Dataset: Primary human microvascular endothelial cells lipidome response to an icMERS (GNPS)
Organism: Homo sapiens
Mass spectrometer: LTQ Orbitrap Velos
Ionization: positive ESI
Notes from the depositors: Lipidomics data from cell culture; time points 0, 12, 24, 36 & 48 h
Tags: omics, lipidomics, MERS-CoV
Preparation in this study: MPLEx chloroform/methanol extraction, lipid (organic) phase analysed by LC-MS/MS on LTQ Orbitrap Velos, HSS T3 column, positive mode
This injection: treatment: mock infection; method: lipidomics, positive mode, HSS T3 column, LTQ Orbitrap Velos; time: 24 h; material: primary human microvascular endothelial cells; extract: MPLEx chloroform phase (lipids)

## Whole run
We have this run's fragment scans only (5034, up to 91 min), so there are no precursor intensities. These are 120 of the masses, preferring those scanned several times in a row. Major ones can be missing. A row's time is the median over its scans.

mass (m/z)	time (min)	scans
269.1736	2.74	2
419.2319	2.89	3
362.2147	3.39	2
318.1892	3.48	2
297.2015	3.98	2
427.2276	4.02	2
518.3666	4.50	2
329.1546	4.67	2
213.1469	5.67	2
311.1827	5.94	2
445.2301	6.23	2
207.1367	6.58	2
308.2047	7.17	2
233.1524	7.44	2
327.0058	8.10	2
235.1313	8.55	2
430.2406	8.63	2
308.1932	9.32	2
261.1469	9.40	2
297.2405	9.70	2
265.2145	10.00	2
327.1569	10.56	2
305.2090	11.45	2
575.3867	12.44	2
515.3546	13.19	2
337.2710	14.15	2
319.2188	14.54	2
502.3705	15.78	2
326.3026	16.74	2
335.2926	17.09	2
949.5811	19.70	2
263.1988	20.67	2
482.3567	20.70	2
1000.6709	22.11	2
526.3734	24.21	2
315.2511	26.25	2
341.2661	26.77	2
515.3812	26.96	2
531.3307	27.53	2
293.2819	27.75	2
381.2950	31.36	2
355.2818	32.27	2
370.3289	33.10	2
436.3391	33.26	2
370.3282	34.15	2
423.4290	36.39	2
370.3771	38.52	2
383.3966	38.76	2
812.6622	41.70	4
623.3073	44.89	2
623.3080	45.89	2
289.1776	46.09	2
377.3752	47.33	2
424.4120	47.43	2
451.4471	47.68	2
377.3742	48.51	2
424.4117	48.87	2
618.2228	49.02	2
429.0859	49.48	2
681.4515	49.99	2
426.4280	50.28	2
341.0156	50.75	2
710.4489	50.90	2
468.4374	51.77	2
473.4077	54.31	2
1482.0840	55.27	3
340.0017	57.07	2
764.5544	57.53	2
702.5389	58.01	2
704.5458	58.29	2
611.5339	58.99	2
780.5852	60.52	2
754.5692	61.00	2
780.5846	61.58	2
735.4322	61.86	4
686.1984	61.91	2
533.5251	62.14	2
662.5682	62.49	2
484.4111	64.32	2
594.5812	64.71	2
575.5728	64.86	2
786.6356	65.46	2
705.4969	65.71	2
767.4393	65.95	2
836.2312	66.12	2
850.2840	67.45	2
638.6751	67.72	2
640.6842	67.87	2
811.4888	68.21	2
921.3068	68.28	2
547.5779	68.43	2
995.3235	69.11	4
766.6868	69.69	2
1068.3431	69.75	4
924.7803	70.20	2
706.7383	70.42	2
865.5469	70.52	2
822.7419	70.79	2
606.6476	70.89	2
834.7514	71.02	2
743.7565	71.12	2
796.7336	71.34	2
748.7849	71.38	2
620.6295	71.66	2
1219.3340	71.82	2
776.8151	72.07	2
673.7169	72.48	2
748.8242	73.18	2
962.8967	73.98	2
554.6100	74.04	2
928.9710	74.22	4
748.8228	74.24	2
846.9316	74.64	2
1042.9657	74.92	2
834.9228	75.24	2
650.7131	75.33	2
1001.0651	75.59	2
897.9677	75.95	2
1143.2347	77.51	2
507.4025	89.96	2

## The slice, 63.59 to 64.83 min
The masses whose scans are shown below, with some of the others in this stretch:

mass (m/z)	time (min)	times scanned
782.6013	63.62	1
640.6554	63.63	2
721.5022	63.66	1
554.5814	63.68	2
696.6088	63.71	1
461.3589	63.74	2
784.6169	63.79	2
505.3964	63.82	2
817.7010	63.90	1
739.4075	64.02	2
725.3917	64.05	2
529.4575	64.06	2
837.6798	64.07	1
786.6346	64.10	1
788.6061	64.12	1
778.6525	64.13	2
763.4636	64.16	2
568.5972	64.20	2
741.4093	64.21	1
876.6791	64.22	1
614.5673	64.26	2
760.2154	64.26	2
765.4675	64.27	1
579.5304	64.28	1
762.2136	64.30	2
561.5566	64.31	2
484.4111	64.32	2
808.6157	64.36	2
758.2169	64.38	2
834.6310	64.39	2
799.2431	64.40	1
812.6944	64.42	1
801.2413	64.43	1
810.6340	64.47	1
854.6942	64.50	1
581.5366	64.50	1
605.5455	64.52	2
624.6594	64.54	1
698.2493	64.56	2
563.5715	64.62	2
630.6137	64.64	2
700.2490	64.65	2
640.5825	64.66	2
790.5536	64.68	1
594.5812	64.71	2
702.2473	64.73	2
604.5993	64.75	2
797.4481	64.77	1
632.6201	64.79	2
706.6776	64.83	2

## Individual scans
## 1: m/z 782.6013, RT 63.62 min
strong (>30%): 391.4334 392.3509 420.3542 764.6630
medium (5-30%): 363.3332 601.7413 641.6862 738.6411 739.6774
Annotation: Best ion formula, uncertain: C45H85NO7P+.

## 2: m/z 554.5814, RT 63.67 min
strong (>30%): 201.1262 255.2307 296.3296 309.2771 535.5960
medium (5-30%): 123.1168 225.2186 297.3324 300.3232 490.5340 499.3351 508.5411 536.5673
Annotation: Best ion formula, uncertain: C36H76NO2+. This scan alone may not settle the call.

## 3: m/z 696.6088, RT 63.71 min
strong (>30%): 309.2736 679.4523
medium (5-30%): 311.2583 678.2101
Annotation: Best ion formula, uncertain: C42H82NO6+. Much of the strong signal is not assigned to this ion.

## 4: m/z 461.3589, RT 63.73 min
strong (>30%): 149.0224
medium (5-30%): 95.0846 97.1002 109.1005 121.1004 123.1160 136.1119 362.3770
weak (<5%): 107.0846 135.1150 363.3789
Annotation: Likely formula C29H48O4 ([M+H]+, ion C29H49O4+). Estimated probability 0.87. Likely class: Benzene and substituted derivatives.
Annotated peaks: 149.0224 C8H5O3+; 123.1160 C9H15+; 121.1004 C9H13+; 109.1005 C8H13+; 107.0846 C8H11+; 97.1002 C7H13+; 95.0846 C7H11+
Structure candidates for C29H48O4 [M+H]+, most likely first: 1-O-decyl 2-O-undecyl benzene-1,2-dicarboxylate, CCCCCCCCCCCOC(=O)c1ccccc1C(=O)OCCCCCCCCCC (0.19); 2-henicosoxycarbonylbenzoic acid, CCCCCCCCCCCCCCCCCCCCCOC(=O)c1ccccc1C(=O)O (0.07); 1-O-decyl 2-O-(9-methyldecyl) benzene-1,2-dicarboxylate, CCCCCCCCCCOC(=O)c1ccccc1C(=O)OCCCCCCCCC(C)C (0.03); none of these (0.71)

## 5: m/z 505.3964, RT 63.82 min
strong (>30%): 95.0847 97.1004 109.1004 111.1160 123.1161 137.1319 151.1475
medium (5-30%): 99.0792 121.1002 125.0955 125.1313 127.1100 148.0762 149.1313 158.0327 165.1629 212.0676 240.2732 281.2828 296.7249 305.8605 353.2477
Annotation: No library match. Formula: undetermined. Fragments with one fitting formula: 165.1629 C12H21+, 151.1475 C11H19+, 149.1313 C11H17+, 137.1319 C10H17+, 125.1313 C9H17+, 125.0955 C8H13O+, 123.1161 C9H15+, 121.1002 C9H13+, 111.1160 C8H15+, 109.1004 C8H13+, 97.1004 C7H13+, 95.0847 C7H11+.

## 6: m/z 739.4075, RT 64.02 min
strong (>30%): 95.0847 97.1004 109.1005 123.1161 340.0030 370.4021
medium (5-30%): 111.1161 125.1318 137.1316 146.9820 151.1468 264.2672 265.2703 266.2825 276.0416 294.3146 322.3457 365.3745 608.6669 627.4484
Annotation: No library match. Formula: undetermined. Fragments with one fitting formula: 151.1468 C11H19+, 137.1316 C10H17+, 125.1318 C9H17+, 123.1161 C9H15+, 111.1161 C8H15+, 109.1005 C8H13+, 97.1004 C7H13+, 95.0847 C7H11+.

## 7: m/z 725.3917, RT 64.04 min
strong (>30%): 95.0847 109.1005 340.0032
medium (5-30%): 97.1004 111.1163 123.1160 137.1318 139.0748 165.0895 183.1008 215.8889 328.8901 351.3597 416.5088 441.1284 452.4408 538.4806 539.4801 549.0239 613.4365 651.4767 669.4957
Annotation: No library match. Formula: undetermined. Fragments with one fitting formula: 139.0748 C8H11O2+, 137.1318 C10H17+, 123.1160 C9H15+, 111.1163 C8H15+, 109.1005 C8H13+, 97.1004 C7H13+, 95.0847 C7H11+.

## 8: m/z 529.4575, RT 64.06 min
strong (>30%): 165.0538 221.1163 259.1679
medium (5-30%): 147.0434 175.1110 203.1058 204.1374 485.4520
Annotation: Tentatively CCCCCCCCCCCCCCCCCCOC(=O)C=Cc1cc(C(C)(C)C)c(O)c(C(C)(C)C)c1 or a related isomer (C35H60O3, [M+H]+). Estimated probability 0.70. Likely class: Fatty Acyls.
Annotated peaks: 259.1679 C17H23O2+; 221.1163 C13H17O3+; 203.1058 C13H15O2+; 175.1110 C12H15O+; 165.0538 C9H9O3+; 147.0434 C9H7O2+

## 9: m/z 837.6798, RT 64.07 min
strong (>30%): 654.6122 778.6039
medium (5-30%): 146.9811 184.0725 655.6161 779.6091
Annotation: Likely formula C47H95N2O6P ([M+Na]+, ion C47H95N2NaO6P+). Estimated probability 0.99. Likely class: Sphingolipids.
Annotated peaks: 778.6039 C44H86NNaO6P+ loss of C3H9N; 146.9811 C2H5NaO4P+

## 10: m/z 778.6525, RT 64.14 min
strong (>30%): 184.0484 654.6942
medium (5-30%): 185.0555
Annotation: Best ion formula, uncertain: C44H91NO7P+. The selected precursor is its M+2 isotope peak.

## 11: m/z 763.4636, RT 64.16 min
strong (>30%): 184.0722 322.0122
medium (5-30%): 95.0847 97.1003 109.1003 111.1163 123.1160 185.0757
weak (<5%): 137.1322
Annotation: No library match. Formula: undetermined. Fragments with one fitting formula: 123.1160 C9H15+, 111.1163 C8H15+, 109.1003 C8H13+, 97.1003 C7H13+, 95.0847 C7H11+.

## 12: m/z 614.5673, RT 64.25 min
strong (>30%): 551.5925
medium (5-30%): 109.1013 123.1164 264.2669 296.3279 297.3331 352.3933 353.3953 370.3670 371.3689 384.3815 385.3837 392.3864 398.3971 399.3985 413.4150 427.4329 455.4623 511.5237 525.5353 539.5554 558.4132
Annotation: Best ion formula, uncertain: C37H76NO5+. This scan alone may not settle the call. Much of the strong signal is not assigned to this ion.

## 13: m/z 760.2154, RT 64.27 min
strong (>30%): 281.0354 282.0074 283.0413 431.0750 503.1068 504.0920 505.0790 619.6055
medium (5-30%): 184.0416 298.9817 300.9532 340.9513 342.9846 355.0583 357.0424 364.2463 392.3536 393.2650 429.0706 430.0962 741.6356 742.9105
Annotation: Likely siloxane background ion. This scan alone may not settle the call. Estimated probability 0.93.

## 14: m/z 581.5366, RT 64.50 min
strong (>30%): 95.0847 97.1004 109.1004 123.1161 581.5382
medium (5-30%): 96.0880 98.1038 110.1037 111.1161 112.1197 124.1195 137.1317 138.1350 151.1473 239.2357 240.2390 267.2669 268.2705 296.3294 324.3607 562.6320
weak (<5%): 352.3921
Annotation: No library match. Candidate ion formulas, none certain: C39H69N2O+ 0.33. Fragments with one fitting formula: 151.1473 C11H19+, 137.1317 C10H17+, 123.1161 C9H15+, 111.1161 C8H15+, 109.1004 C8H13+, 97.1004 C7H13+, 95.0847 C7H11+.

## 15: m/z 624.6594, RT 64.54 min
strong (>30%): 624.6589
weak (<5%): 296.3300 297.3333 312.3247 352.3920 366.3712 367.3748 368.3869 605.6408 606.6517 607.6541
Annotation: Likely formula C41H85NO2 ([M+H]+, ion C41H86NO2+). Estimated probability 0.72.
Annotated peaks: 624.6589 C41H86NO2+ (precursor); 606.6517 C41H84NO+ loss of H2O; 368.3869 C24H50NO+; 352.3920 C24H50N+; 312.3247 C20H42NO+; 296.3300 C20H42N+

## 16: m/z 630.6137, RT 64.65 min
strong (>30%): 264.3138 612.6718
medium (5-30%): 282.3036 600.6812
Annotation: The ion is C42H80NO2+. This scan alone may not settle the call. Much of the strong signal is not assigned to this ion.

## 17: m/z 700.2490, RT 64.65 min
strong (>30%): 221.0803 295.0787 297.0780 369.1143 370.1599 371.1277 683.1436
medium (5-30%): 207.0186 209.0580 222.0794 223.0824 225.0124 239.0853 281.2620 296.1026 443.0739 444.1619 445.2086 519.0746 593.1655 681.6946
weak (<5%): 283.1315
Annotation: Likely siloxane background ion. This scan alone may not settle the call. Estimated probability 0.93.

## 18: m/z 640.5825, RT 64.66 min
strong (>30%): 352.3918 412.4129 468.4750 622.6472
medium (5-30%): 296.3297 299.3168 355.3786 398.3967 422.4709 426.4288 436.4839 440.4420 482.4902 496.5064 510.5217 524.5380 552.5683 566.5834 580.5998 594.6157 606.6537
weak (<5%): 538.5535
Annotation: The ion is C39H78NO5+. Estimated probability 0.99. Likely class: Glycerolipids.
Annotated peaks: 566.5834 C37H76NO2+ loss of C2H2O3; 552.5683 C36H74NO2+ loss of C3H4O3; 538.5535 C35H72NO2+ loss of C4H6O3; 524.5380 C34H70NO2+ loss of C5H8O3; 510.5217 C33H68NO2+ loss of C6H10O3; 496.5064 C32H66NO2+ loss of C7H12O3; 482.4902 C31H64NO2+ loss of C8H14O3; 468.4750 C30H62NO2+ loss of C9H16O3; 440.4420 C28H58NO2+; 436.4839 C30H62N+; 426.4288 C27H56NO2+; 422.4709 C29H60N+; 412.4129 C26H54NO2+; 398.3967 C25H52NO2+; 352.3918 C24H50N+; 296.3297 C20H42N+

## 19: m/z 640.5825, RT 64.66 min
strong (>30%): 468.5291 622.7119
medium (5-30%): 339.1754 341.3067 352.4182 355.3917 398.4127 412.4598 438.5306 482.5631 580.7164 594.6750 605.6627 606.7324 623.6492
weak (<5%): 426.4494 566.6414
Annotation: Best ion formula, uncertain: C39H78NO5+.

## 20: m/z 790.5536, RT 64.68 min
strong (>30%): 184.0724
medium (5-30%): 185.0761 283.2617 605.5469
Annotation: Likely formula C42H80NO10P ([M+H]+, ion C42H81NO10P+). Estimated probability 0.91. Likely class: Glycerophospholipids.
Annotated peaks: 605.5469 C39H73O4+ loss of C3H8NO6P; 283.2617 C18H35O2+; 184.0724 C5H15NO4P+

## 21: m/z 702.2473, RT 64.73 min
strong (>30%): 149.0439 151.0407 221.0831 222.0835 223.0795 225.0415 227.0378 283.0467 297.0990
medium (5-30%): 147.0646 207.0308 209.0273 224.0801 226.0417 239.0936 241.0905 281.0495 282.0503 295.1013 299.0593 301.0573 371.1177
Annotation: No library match. Formula: undetermined.

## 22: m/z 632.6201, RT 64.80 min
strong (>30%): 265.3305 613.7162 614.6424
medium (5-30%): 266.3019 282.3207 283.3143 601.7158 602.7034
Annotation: Best ion formula, uncertain: C42H80NO2+. The selected precursor is its M+2 isotope peak.

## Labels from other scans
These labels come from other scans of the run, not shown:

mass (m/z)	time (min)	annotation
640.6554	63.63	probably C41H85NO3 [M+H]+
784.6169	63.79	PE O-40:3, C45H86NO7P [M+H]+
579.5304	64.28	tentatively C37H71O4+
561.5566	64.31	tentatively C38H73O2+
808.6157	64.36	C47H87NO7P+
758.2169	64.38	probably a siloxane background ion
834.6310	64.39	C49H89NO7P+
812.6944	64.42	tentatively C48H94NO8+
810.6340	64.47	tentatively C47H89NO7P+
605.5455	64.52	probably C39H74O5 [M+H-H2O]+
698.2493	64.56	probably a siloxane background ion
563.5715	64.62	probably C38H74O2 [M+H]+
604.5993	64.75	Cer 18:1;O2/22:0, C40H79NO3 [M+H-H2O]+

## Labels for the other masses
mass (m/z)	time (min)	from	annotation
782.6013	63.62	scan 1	tentatively C45H85NO7P+
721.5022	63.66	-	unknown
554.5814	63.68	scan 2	tentatively C36H76NO2+
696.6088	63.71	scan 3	tentatively C42H82NO6+ (the spectrum may be mixed)
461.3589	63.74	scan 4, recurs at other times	probably C29H48O4 [M+H]+ (perhaps background, or a peak's tail)
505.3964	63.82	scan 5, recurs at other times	unknown (perhaps background, or a peak's tail)
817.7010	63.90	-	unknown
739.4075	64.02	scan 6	unknown
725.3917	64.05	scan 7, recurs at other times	unknown (perhaps background, or a peak's tail)
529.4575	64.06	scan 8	tentatively CCCCCCCCCCCCCCCCCCOC(=O)C=Cc1cc(C(C)(C)C)c(O)c(C(C)(C)C)c1 or an isomer, C35H60O3 [M+H]+, usually a lab contaminant
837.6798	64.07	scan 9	probably C47H95N2O6P [M+Na]+
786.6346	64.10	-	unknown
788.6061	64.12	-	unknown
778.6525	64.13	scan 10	perhaps an isotope peak of C44H91NO7P+
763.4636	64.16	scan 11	unknown
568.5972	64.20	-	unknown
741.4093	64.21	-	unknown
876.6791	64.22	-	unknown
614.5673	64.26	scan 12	tentatively C37H76NO5+ (the spectrum may be mixed)
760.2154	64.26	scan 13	probably a siloxane background ion
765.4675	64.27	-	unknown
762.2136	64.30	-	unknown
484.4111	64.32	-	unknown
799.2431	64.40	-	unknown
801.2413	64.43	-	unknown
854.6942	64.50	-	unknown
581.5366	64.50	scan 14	unknown
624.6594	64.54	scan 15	probably C41H85NO2 [M+H]+
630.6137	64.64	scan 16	probably C42H80NO2+ (the spectrum may be mixed)
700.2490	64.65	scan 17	probably a siloxane background ion
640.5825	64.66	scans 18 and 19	C39H78NO5+
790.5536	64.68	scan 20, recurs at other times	probably C42H80NO10P [M+H]+ (perhaps background, or a peak's tail)
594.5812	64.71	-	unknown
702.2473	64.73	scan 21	unknown
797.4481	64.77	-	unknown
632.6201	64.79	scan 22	perhaps an isotope peak of C42H80NO2+
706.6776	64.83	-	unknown